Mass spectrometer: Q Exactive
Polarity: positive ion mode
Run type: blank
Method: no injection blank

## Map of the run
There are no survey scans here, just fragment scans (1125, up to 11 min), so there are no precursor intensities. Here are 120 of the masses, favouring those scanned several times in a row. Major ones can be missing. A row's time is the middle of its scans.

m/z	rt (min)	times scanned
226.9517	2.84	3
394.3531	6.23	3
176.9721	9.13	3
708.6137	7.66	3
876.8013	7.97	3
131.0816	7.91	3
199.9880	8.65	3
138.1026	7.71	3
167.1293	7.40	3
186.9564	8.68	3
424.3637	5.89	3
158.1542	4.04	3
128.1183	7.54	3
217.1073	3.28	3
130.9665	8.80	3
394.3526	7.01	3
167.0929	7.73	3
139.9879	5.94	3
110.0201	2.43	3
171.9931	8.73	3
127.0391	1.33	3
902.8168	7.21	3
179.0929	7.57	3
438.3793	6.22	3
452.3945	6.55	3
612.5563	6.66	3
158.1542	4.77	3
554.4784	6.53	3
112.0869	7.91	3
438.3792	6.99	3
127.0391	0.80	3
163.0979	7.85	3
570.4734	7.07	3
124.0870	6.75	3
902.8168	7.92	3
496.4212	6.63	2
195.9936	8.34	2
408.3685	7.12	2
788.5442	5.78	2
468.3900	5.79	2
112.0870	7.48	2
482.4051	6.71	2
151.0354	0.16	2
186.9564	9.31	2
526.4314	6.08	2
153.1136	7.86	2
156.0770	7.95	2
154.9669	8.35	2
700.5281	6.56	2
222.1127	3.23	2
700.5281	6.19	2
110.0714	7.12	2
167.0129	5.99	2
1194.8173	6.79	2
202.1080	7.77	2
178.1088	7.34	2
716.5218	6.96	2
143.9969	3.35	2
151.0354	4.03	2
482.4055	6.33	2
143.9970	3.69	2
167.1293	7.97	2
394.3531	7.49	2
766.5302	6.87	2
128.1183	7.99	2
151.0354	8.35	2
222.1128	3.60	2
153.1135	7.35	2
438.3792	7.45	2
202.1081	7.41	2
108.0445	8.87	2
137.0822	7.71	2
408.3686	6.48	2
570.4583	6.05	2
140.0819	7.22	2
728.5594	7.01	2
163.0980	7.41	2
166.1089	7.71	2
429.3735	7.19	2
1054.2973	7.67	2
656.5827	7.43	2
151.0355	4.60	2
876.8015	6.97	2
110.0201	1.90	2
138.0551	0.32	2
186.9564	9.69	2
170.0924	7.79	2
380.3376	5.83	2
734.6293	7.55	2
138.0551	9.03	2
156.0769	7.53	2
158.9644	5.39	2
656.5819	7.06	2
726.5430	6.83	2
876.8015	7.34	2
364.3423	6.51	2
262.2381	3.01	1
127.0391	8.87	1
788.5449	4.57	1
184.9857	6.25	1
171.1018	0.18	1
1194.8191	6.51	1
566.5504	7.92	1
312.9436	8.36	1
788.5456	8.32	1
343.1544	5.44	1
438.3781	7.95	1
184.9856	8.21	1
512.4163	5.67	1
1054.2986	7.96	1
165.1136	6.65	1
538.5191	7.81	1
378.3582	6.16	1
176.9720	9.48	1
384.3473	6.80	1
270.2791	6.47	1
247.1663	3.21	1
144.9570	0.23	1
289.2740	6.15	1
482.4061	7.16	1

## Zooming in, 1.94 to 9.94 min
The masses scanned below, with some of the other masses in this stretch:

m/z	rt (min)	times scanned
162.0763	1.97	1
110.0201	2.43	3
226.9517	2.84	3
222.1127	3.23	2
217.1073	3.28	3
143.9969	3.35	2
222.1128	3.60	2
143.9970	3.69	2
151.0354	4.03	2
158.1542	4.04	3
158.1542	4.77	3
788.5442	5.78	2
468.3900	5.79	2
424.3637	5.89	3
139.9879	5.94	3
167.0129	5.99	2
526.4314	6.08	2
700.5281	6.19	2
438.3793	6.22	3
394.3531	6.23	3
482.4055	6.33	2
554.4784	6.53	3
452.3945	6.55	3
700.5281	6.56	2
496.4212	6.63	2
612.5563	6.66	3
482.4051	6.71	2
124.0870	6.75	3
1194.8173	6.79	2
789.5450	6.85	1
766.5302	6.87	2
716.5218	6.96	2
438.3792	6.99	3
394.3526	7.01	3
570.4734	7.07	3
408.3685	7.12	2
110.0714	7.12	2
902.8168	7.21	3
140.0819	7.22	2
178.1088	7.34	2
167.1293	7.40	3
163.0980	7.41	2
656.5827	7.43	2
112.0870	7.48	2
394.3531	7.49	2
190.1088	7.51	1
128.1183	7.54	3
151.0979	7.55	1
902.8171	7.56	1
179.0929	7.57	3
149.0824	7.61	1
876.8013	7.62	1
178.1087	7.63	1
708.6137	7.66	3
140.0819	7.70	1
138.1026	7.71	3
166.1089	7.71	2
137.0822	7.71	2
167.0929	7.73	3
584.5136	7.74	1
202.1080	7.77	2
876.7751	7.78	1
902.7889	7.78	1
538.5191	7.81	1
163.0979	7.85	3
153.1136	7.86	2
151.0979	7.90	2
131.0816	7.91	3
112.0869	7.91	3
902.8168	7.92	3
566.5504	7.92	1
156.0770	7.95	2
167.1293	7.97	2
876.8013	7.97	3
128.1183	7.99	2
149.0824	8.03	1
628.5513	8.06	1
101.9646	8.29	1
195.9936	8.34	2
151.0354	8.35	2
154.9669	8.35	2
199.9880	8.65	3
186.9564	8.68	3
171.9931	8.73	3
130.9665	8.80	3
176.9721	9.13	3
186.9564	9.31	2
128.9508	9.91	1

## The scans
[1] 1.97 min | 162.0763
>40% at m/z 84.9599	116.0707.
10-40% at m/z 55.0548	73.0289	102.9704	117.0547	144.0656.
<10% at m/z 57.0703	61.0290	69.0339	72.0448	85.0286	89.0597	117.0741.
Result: Composition C6H12NO4+; not identified further. This scan alone may not settle the call.
Peaks:
  m/z 144.0656 C6H10NO3+ (H2O lost)
  m/z 117.0547 C5H9O3+ (CH3NO lost)
  m/z 116.0707 C5H10NO2+ (CH2O2 lost)
  m/z 89.0597 C4H9O2+ (C2H3NO2 lost)
  m/z 85.0286 C4H5O2+ (C2H7NO2 lost)
  m/z 73.0289 C3H5O2+ (C3H7NO2 lost)
  m/z 72.0448 C3H6NO+ (C3H6O3 lost)
  m/z 69.0339 C4H5O+ (C2H7NO3 lost)
  m/z 61.0290 C2H5O2+
  m/z 57.0703 C4H9+
  m/z 55.0548 C4H7+

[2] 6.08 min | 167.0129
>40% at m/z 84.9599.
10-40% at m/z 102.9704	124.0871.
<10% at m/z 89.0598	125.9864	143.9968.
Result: Reads as inorganic or metal-containing ion.

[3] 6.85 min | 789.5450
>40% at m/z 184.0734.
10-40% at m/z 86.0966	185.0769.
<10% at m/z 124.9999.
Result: A weak lead: PS 36:2, C42H78NO10P, [M+H]+. What was isolated is the M+1 isotope of that ion.

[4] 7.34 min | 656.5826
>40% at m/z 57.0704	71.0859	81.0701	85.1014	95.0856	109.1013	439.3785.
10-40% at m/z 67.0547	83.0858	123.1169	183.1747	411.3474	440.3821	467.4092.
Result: triacylglycerol; TG 36:0; C39H74O6; [M+NH4]+.
Peaks:
  m/z 467.4092 C29H55O4+
  m/z 439.3785 C27H51O4+
  m/z 411.3474 C25H47O4+
  m/z 183.1747 C12H23O+
  m/z 123.1169 C9H15+
  m/z 109.1013 C8H13+
  m/z 95.0856 C7H11+
  m/z 85.1014 C6H13+
  m/z 83.0858 C6H11+
  m/z 81.0701 C6H9+
  m/z 71.0859 C5H11+
  m/z 67.0547 C5H7+
  m/z 57.0704 C4H9+

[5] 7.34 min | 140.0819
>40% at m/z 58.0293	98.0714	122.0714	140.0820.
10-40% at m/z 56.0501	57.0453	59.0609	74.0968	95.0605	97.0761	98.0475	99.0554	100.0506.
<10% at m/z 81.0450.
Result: C6H10N3O+; most likely C6H9N3O as [M+H]+. No structure assigned.
Peaks:
  m/z 140.0820 precursor
  m/z 122.0714 C6H8N3+ (H2O lost)
  m/z 100.0506 C3H6N3O+ (C3H4 lost)
  m/z 99.0554 C4H7N2O+ (C2H3N lost)
  m/z 98.0714 C4H8N3+ (C2H2O lost)
  m/z 97.0761 C5H9N2+ (HNCO lost)
  m/z 95.0605 C5H7N2+ (CH3NO lost)
  m/z 81.0450 C4H5N2+ (C2H5NO lost)
  m/z 59.0609 C2H7N2+ (C4H3NO lost)
  m/z 58.0293 C2H4NO+ (C4H6N2 lost)
  m/z 57.0453 C2H5N2+ (C4H5NO lost)
  m/z 56.0501 C3H6N+ (C3H4N2O lost)

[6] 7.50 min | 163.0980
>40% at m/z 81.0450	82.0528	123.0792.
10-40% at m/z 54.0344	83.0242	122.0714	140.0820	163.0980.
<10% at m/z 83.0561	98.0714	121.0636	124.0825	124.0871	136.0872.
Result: Composition C8H11N4+; not identified further.
Peaks:
  m/z 163.0980 precursor
  m/z 136.0872 C7H10N3+ (HCN lost)
  m/z 124.0871 C6H10N3+ (C2HN lost)
  m/z 123.0792 C6H9N3+•
  m/z 122.0714 C6H8N3+ (C2H3N lost)
  m/z 98.0714 C4H8N3+ (C4H3N lost)
  m/z 81.0450 C4H5N2+ (C4H6N2 lost)
  m/z 54.0344 C3H4N+

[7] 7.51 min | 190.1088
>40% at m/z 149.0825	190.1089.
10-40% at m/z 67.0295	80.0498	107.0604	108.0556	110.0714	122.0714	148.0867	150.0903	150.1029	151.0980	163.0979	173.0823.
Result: Composition C9H12N5+; not identified further.
Peaks:
  m/z 190.1089 precursor
  m/z 173.0823 C9H9N4+ (NH3 lost)
  m/z 163.0979 C8H11N4+ (HCN lost)
  m/z 151.0980 C7H11N4+ (C2HN lost)
  m/z 150.1029 C8H12N3+ (CN2 lost)
  m/z 150.0903 C7H10N4+•
  m/z 149.0825 C7H9N4+ (C2H3N lost)
  m/z 148.0867 C8H10N3+ (CH2N2 lost)
  m/z 122.0714 C6H8N3+ (C3H4N2 lost)
  m/z 110.0714 C5H8N3+ (C4H4N2 lost)
  m/z 108.0556 C5H6N3+ (C4H6N2 lost)
  m/z 107.0604 C6H7N2+ (C3H5N3 lost)
  m/z 80.0498 C5H6N+
  m/z 67.0295 C3H3N2+

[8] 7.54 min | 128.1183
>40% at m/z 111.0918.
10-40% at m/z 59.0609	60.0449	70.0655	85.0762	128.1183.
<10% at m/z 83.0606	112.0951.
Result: Composition C6H14N3+; not identified further.
Peaks:
  m/z 128.1183 precursor
  m/z 111.0918 C6H11N2+ (NH3 lost)
  m/z 85.0762 C4H9N2+ (C2H5N lost)
  m/z 83.0606 C4H7N2+ (C2H7N lost)
  m/z 70.0655 C4H8N+ (C2H6N2 lost)
  m/z 59.0609 C2H7N2+ (C4H7N lost)
Ranked candidates for C6H13N3 [M+H]+:
  2-(2-methyl-4,5-dihydroimidazol-1-yl)ethanamine, CC1=NCCN1CCN (10%)
  none of these (90%)

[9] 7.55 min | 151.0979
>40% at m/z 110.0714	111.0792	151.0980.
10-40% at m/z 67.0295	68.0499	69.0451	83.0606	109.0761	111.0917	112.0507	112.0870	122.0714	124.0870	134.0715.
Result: Composition C7H11N4+; not identified further.
Peaks:
  m/z 151.0980 precursor
  m/z 134.0715 C7H8N3+ (NH3 lost)
  m/z 124.0870 C6H10N3+ (HCN lost)
  m/z 122.0714 C6H8N3+ (CH3N lost)
  m/z 112.0870 C5H10N3+ (C2HN lost)
  m/z 111.0917 C6H11N2+ (CN2 lost)
  m/z 110.0714 C5H8N3+ (C2H3N lost)
  m/z 109.0761 C6H9N2+ (CH2N2 lost)
  m/z 83.0606 C4H7N2+ (C3H4N2 lost)
  m/z 69.0451 C3H5N2+ (C4H6N2 lost)
  m/z 68.0499 C4H6N+ (C3H5N3 lost)
  m/z 67.0295 C3H3N2+ (C4H8N2 lost)

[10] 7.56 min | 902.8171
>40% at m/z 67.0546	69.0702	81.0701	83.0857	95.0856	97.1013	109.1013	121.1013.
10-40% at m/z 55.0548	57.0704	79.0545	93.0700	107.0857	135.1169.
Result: triacylglycerol; TG 54:3; C57H104O6; [M+NH4]+.
Peaks:
  m/z 135.1169 C10H15+
  m/z 121.1013 C9H13+
  m/z 109.1013 C8H13+
  m/z 107.0857 C8H11+
  m/z 97.1013 C7H13+
  m/z 95.0856 C7H11+
  m/z 93.0700 C7H9+
  m/z 83.0857 C6H11+
  m/z 81.0701 C6H9+
  m/z 79.0545 C6H7+
  m/z 69.0702 C5H9+
  m/z 67.0546 C5H7+
  m/z 57.0704 C4H9+
  m/z 55.0548 C4H7+

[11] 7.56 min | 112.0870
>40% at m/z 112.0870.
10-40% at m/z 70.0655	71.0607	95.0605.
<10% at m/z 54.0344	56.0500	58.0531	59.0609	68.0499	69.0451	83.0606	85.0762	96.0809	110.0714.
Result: Composition C5H10N3+; not identified further.
Peaks:
  m/z 112.0870 precursor
  m/z 95.0605 C5H7N2+ (NH3 lost)
  m/z 85.0762 C4H9N2+ (HCN lost)
  m/z 83.0606 C4H7N2+ (CH3N lost)
  m/z 71.0607 C3H7N2+ (C2H3N lost)
  m/z 70.0655 C4H8N+ (CH2N2 lost)
  m/z 69.0451 C3H5N2+ (C2H5N lost)
  m/z 68.0499 C4H6N+ (CH4N2 lost)
  m/z 59.0609 C2H7N2+ (C3H3N lost)
  m/z 56.0500 C3H6N+ (C2H4N2 lost)
  m/z 54.0344 C3H4N+ (C2H6N2 lost)

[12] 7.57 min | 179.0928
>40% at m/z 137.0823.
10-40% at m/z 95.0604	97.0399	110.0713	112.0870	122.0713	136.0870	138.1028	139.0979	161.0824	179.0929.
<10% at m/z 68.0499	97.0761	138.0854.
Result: Composition C8H11N4O+; not identified further.
Peaks:
  m/z 179.0929 precursor
  m/z 161.0824 C8H9N4+ (H2O lost)
  m/z 137.0823 C6H9N4+ (C2H2O lost)
  m/z 136.0870 C7H10N3+ (HNCO lost)
  m/z 122.0713 C6H8N3+ (C2H3NO lost)
  m/z 112.0870 C5H10N3+ (C3HNO lost)
  m/z 110.0713 C5H8N3+ (C3H3NO lost)
  m/z 97.0761 C5H9N2+ (C3H2N2O lost)
  m/z 97.0399 C4H5N2O+ (C4H6N2 lost)
  m/z 95.0604 C5H7N2+ (C3H4N2O lost)
  m/z 68.0499 C4H6N+

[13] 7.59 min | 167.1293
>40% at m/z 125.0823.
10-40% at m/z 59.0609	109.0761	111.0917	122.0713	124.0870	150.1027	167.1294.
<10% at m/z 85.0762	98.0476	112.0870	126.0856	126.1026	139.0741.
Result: Composition C8H15N4+; not identified further.
Peaks:
  m/z 167.1294 precursor
  m/z 150.1027 C8H12N3+ (NH3 lost)
  m/z 126.1026 C6H12N3+ (C2H3N lost)
  m/z 125.0823 C5H9N4+ (C3H6 lost)
  m/z 124.0870 C6H10N3+ (C2H5N lost)
  m/z 122.0713 C6H8N3+ (C2H7N lost)
  m/z 112.0870 C5H10N3+ (C3H5N lost)
  m/z 111.0917 C6H11N2+ (C2H4N2 lost)
  m/z 109.0761 C6H9N2+ (C2H6N2 lost)
  m/z 85.0762 C4H9N2+ (C4H6N2 lost)
  m/z 59.0609 C2H7N2+

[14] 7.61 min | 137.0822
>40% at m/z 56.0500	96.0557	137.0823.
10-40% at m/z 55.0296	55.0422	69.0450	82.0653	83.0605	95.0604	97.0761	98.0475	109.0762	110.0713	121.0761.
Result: Composition C6H9N4+; not identified further.
Peaks:
  m/z 137.0823 precursor
  m/z 110.0713 C5H8N3+ (HCN lost)
  m/z 97.0761 C5H9N2+ (CN2 lost)
  m/z 96.0557 C4H6N3+ (C2H3N lost)
  m/z 95.0604 C5H7N2+ (CH2N2 lost)
  m/z 83.0605 C4H7N2+ (C2H2N2 lost)
  m/z 82.0653 C5H8N+ (CHN3 lost)
  m/z 69.0450 C3H5N2+ (C3H4N2 lost)
  m/z 56.0500 C3H6N+ (C3H3N3 lost)
  m/z 55.0296 C2H3N2+ (C4H6N2 lost)

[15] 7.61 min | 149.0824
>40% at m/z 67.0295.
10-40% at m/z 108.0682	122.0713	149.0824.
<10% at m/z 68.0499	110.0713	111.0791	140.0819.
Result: Composition C7H9N4+; not identified further.
Peaks:
  m/z 149.0824 precursor
  m/z 122.0713 C6H8N3+ (HCN lost)
  m/z 110.0713 C5H8N3+ (C2HN lost)
  m/z 108.0682 C6H8N2+•
  m/z 68.0499 C4H6N+ (C3H3N3 lost)
  m/z 67.0295 C3H3N2+ (C4H6N2 lost)

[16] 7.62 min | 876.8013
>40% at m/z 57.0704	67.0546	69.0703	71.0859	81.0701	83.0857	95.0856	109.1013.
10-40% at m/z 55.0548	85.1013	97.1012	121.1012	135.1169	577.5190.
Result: triacylglycerol; TG 52:2; C55H102O6; [M+NH4]+. Only the total of carbons and double bonds is known.
Peaks:
  m/z 577.5190 C37H69O4+
  m/z 135.1169 C10H15+
  m/z 121.1012 C9H13+
  m/z 109.1013 C8H13+
  m/z 97.1012 C7H13+
  m/z 95.0856 C7H11+
  m/z 85.1013 C6H13+
  m/z 83.0857 C6H11+
  m/z 81.0701 C6H9+
  m/z 71.0859 C5H11+
  m/z 69.0703 C5H9+
  m/z 67.0546 C5H7+
  m/z 57.0704 C4H9+
  m/z 55.0548 C4H7+

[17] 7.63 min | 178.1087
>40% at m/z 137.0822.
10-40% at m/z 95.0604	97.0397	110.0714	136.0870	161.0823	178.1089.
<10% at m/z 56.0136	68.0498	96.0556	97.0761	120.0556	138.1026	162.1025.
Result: Composition C8H12N5+; not identified further.
Peaks:
  m/z 178.1089 precursor
  m/z 161.0823 C8H9N4+ (NH3 lost)
  m/z 138.1026 C7H12N3+ (CN2 lost)
  m/z 137.0822 C6H9N4+ (C2H3N lost)
  m/z 136.0870 C7H10N3+ (CH2N2 lost)
  m/z 120.0556 C6H6N3+ (C2H6N2 lost)
  m/z 110.0714 C5H8N3+ (C3H4N2 lost)
  m/z 97.0761 C5H9N2+ (C3H3N3 lost)
  m/z 96.0556 C4H6N3+ (C4H6N2 lost)
  m/z 95.0604 C5H7N2+ (C3H5N3 lost)
  m/z 68.0498 C4H6N+

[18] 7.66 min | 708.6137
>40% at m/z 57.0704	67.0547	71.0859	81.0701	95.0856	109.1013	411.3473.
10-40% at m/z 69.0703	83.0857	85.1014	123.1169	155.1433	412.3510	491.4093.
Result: Lipid: TG 40:2 (C43H78O6, [M+NH4]+). Sum composition; the individual chains are not resolved.
Peaks:
  m/z 491.4093 C31H55O4+
  m/z 411.3473 C25H47O4+
  m/z 155.1433 C10H19O+
  m/z 123.1169 C9H15+
  m/z 109.1013 C8H13+
  m/z 95.0856 C7H11+
  m/z 85.1014 C6H13+
  m/z 83.0857 C6H11+
  m/z 81.0701 C6H9+
  m/z 71.0859 C5H11+
  m/z 69.0703 C5H9+
  m/z 67.0547 C5H7+
  m/z 57.0704 C4H9+

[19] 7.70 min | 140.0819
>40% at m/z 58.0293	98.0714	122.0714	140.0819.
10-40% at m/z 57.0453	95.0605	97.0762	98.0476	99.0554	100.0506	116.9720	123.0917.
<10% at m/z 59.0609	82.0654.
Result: C6H10N3O+; most likely C6H9N3O as [M+H]+. No structure assigned. Likely class: Organonitrogen compounds.
Peaks:
  m/z 140.0819 precursor
  m/z 122.0714 C6H8N3+ (H2O lost)
  m/z 100.0506 C3H6N3O+ (C3H4 lost)
  m/z 99.0554 C4H7N2O+ (C2H3N lost)
  m/z 98.0714 C4H8N3+ (C2H2O lost)
  m/z 97.0762 C5H9N2+ (HNCO lost)
  m/z 95.0605 C5H7N2+ (CH3NO lost)
  m/z 82.0654 C5H8N+ (CH2N2O lost)
  m/z 59.0609 C2H7N2+ (C4H3NO lost)
  m/z 58.0293 C2H4NO+ (C4H6N2 lost)
  m/z 57.0453 C2H5N2+ (C4H5NO lost)

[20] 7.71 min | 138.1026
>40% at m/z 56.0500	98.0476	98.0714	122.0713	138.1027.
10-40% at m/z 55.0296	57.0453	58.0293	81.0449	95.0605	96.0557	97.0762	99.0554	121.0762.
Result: Composition C7H12N3+; not identified further.
Peaks:
  m/z 138.1027 precursor
  m/z 122.0713 C6H8N3+ (CH4 lost)
  m/z 121.0762 C7H9N2+ (NH3 lost)
  m/z 98.0714 C4H8N3+ (C3H4 lost)
  m/z 97.0762 C5H9N2+ (C2H3N lost)
  m/z 96.0557 C4H6N3+ (C3H6 lost)
  m/z 95.0605 C5H7N2+ (C2H5N lost)
  m/z 81.0449 C4H5N2+ (C3H7N lost)
  m/z 57.0453 C2H5N2+ (C5H7N lost)
  m/z 56.0500 C3H6N+ (C4H6N2 lost)
  m/z 55.0296 C2H3N2+ (C5H9N lost)

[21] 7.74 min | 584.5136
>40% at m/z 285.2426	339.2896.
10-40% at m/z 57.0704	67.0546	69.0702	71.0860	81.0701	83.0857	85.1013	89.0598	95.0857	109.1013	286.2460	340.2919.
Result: Fragments with one fitting formula: 109.1013 C8H13+, 95.0857 C7H11+, 89.0598 C4H9O2+, 85.1013 C6H13+, 83.0857 C6H11+, 81.0701 C6H9+, 71.0860 C5H11+, 69.0702 C5H9+, 67.0546 C5H7+, 57.0704 C4H9+.

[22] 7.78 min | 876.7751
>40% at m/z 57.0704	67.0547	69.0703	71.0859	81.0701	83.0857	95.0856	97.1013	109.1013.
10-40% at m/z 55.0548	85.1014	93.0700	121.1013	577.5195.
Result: Fragments with one fitting formula: 121.1013 C9H13+, 109.1013 C8H13+, 97.1013 C7H13+, 95.0856 C7H11+, 93.0700 C7H9+, 85.1014 C6H13+, 83.0857 C6H11+, 81.0701 C6H9+, 71.0859 C5H11+, 69.0703 C5H9+, 67.0547 C5H7+, 57.0704 C4H9+, 55.0548 C4H7+.

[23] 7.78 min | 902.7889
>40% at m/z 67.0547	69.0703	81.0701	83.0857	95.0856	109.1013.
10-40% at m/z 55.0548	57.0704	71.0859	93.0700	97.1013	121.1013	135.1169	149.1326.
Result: Fragments with one fitting formula: 149.1326 C11H17+, 135.1169 C10H15+, 121.1013 C9H13+, 109.1013 C8H13+, 97.1013 C7H13+, 95.0856 C7H11+, 93.0700 C7H9+, 83.0857 C6H11+, 81.0701 C6H9+, 71.0859 C5H11+, 69.0703 C5H9+, 67.0547 C5H7+, 57.0704 C4H9+, 55.0548 C4H7+.

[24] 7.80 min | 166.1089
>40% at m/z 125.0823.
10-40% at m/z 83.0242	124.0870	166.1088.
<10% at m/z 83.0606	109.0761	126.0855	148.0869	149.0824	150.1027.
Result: Composition C7H12N5+; not identified further.
Peaks:
  m/z 166.1088 precursor
  m/z 149.0824 C7H9N4+ (NH3 lost)
  m/z 125.0823 C5H9N4+ (C2H3N lost)
  m/z 124.0870 C6H10N3+ (CH2N2 lost)
  m/z 109.0761 C6H9N2+ (CH3N3 lost)
  m/z 83.0606 C4H7N2+ (C3H5N3 lost)

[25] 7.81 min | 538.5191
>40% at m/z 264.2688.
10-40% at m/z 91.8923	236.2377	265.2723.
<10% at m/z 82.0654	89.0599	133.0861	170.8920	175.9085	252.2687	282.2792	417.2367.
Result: Cer 18:1;O2/16:0, C34H67NO3, [M+H]+; ceramide by its class-specific fragments. Double-bond positions are not determined.
Peaks:
  m/z 282.2792 C18H36NO+
  m/z 264.2688 C18H34N+
  m/z 252.2687 C17H34N+
  m/z 236.2377 C16H30N+
  m/z 82.0654 C5H8N+

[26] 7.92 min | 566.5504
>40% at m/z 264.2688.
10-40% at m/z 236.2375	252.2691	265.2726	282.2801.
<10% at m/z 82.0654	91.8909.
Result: Fragments are those of a ceramide. Mass fits Cer 18:1;O2/18:0, C36H71NO3, as [M+H]+. Double-bond positions are not determined.
Peaks:
  m/z 282.2801 C18H36NO+
  m/z 264.2688 C18H34N+
  m/z 252.2691 C17H34N+
  m/z 236.2375 C16H30N+
  m/z 82.0654 C5H8N+

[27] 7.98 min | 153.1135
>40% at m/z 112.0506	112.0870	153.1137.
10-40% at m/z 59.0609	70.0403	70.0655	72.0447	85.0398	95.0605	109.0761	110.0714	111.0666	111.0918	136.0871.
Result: Composition C7H13N4+; not identified further.
Peaks:
  m/z 153.1137 precursor
  m/z 136.0871 C7H10N3+ (NH3 lost)
  m/z 112.0870 C5H10N3+ (C2H3N lost)
  m/z 111.0918 C6H11N2+ (CH2N2 lost)
  m/z 111.0666 C4H7N4+ (C3H6 lost)
  m/z 110.0714 C5H8N3+ (C2H5N lost)
  m/z 109.0761 C6H9N2+ (CH4N2 lost)
  m/z 95.0605 C5H7N2+ (C2H6N2 lost)
  m/z 70.0655 C4H8N+ (C3H5N3 lost)
  m/z 59.0609 C2H7N2+ (C5H6N2 lost)

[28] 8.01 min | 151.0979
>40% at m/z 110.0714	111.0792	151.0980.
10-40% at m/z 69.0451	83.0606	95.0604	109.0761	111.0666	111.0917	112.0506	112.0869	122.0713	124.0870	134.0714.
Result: Composition C7H11N4+; not identified further.
Peaks:
  m/z 151.0980 precursor
  m/z 134.0714 C7H8N3+ (NH3 lost)
  m/z 124.0870 C6H10N3+ (HCN lost)
  m/z 122.0713 C6H8N3+ (CH3N lost)
  m/z 112.0869 C5H10N3+ (C2HN lost)
  m/z 111.0917 C6H11N2+ (CN2 lost)
  m/z 111.0666 C4H7N4+ (C3H4 lost)
  m/z 110.0714 C5H8N3+ (C2H3N lost)
  m/z 109.0761 C6H9N2+ (CH2N2 lost)
  m/z 95.0604 C5H7N2+ (C2H4N2 lost)
  m/z 83.0606 C4H7N2+ (C3H4N2 lost)
  m/z 69.0451 C3H5N2+ (C4H6N2 lost)

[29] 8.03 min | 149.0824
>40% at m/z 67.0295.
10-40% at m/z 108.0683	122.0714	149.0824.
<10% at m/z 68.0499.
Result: Composition C7H9N4+; not identified further.
Peaks:
  m/z 149.0824 precursor
  m/z 122.0714 C6H8N3+ (HCN lost)
  m/z 108.0683 C6H8N2+•
  m/z 68.0499 C4H6N+ (C3H3N3 lost)
  m/z 67.0295 C3H3N2+ (C4H6N2 lost)

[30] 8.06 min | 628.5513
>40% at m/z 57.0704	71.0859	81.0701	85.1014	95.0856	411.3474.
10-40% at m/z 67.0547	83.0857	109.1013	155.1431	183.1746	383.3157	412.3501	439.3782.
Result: Level 3: TG 34:0 | C37H70O6 | [M+NH4]+.
Peaks:
  m/z 439.3782 C27H51O4+
  m/z 411.3474 C25H47O4+
  m/z 383.3157 C23H43O4+
  m/z 183.1746 C12H23O+
  m/z 155.1431 C10H19O+
  m/z 109.1013 C8H13+
  m/z 95.0856 C7H11+
  m/z 85.1014 C6H13+
  m/z 83.0857 C6H11+
  m/z 81.0701 C6H9+
  m/z 71.0859 C5H11+
  m/z 67.0547 C5H7+
  m/z 57.0704 C4H9+

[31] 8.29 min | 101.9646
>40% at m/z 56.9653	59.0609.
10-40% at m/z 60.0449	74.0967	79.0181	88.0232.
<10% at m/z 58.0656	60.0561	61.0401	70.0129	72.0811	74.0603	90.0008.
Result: Not annotated.

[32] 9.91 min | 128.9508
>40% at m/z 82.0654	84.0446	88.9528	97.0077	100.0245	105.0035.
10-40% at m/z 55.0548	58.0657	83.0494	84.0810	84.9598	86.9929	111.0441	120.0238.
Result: Mass differences fit CO2 to 84.9598.

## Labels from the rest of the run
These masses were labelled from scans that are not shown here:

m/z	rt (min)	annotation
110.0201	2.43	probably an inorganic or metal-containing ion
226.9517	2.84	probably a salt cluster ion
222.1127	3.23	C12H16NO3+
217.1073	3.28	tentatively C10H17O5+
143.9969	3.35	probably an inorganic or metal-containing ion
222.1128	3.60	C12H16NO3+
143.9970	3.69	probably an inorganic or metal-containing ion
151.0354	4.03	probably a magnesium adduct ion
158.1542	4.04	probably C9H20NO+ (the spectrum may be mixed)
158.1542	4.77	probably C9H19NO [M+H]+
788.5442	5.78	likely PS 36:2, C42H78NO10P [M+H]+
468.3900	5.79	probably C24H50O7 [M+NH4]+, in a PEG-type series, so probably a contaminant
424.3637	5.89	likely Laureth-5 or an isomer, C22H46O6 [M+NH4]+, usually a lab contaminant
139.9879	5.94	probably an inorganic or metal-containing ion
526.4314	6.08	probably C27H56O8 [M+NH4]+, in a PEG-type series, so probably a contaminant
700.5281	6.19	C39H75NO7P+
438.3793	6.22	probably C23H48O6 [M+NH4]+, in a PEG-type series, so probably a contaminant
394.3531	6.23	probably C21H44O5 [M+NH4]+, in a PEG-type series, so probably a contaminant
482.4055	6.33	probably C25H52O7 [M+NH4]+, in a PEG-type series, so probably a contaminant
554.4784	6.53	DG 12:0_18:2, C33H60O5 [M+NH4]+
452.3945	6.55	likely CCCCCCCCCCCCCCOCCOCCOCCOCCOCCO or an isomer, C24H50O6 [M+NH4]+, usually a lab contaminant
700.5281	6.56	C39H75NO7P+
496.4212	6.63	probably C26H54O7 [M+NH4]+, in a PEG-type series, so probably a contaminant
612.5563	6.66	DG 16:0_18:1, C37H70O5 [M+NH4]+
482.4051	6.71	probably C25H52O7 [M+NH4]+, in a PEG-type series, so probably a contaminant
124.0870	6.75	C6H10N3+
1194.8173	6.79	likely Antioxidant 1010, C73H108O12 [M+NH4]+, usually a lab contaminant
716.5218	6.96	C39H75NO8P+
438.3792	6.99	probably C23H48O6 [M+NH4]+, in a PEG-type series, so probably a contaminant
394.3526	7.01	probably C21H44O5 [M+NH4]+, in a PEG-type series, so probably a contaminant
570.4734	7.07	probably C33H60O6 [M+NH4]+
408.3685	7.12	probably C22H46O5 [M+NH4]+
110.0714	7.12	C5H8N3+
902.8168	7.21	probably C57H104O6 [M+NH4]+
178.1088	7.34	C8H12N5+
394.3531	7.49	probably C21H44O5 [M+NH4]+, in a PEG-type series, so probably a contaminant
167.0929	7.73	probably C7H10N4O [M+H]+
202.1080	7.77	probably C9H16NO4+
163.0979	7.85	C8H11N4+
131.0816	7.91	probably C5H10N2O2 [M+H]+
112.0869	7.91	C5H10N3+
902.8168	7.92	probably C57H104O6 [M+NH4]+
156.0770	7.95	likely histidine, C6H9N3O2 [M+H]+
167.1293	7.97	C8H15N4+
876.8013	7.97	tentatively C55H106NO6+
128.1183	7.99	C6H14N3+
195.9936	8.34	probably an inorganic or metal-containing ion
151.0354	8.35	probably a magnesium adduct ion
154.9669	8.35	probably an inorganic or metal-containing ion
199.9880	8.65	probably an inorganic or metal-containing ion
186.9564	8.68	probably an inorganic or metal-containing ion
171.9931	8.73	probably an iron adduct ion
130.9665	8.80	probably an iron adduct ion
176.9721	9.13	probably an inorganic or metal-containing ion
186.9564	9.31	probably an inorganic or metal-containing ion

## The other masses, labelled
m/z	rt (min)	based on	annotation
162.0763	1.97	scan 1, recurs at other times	probably C6H12NO4+ (perhaps background, or a peak's tail)
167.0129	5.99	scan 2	probably an inorganic or metal-containing ion
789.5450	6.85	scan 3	perhaps an isotope peak of C42H79NO10P+
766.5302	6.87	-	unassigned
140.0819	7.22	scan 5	probably C6H9N3O [M+H]+
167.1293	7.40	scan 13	C8H15N4+
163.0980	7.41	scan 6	C8H11N4+
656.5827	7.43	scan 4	TG 36:0, C39H74O6 [M+NH4]+
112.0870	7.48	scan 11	C5H10N3+
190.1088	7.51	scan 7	C9H12N5+
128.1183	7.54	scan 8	C6H14N3+
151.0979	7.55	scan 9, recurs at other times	C7H11N4+ (perhaps background, or a peak's tail)
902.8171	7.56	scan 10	TG 54:3, C57H104O6 [M+NH4]+
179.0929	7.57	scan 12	C8H11N4O+
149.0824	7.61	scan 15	C7H9N4+
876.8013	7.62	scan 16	TG 52:2, C55H102O6 [M+NH4]+
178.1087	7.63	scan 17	C8H12N5+
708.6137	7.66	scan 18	TG 40:2, C43H78O6 [M+NH4]+
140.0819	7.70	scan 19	probably C6H9N3O [M+H]+
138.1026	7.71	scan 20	C7H12N3+
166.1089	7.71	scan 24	C7H12N5+
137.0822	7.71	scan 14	C6H9N4+
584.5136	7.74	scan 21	unassigned
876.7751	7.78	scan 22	unassigned
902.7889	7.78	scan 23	unassigned
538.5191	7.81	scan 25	Cer 18:1;O2/16:0, C34H67NO3 [M+H]+
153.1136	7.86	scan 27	C7H13N4+
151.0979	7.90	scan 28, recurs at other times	C7H11N4+ (perhaps background, or a peak's tail)
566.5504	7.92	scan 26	Cer 18:1;O2/18:0, C36H71NO3 [M+H]+
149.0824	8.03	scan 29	C7H9N4+
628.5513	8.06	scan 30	TG 34:0, C37H70O6 [M+NH4]+
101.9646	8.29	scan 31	unassigned
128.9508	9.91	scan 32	unassigned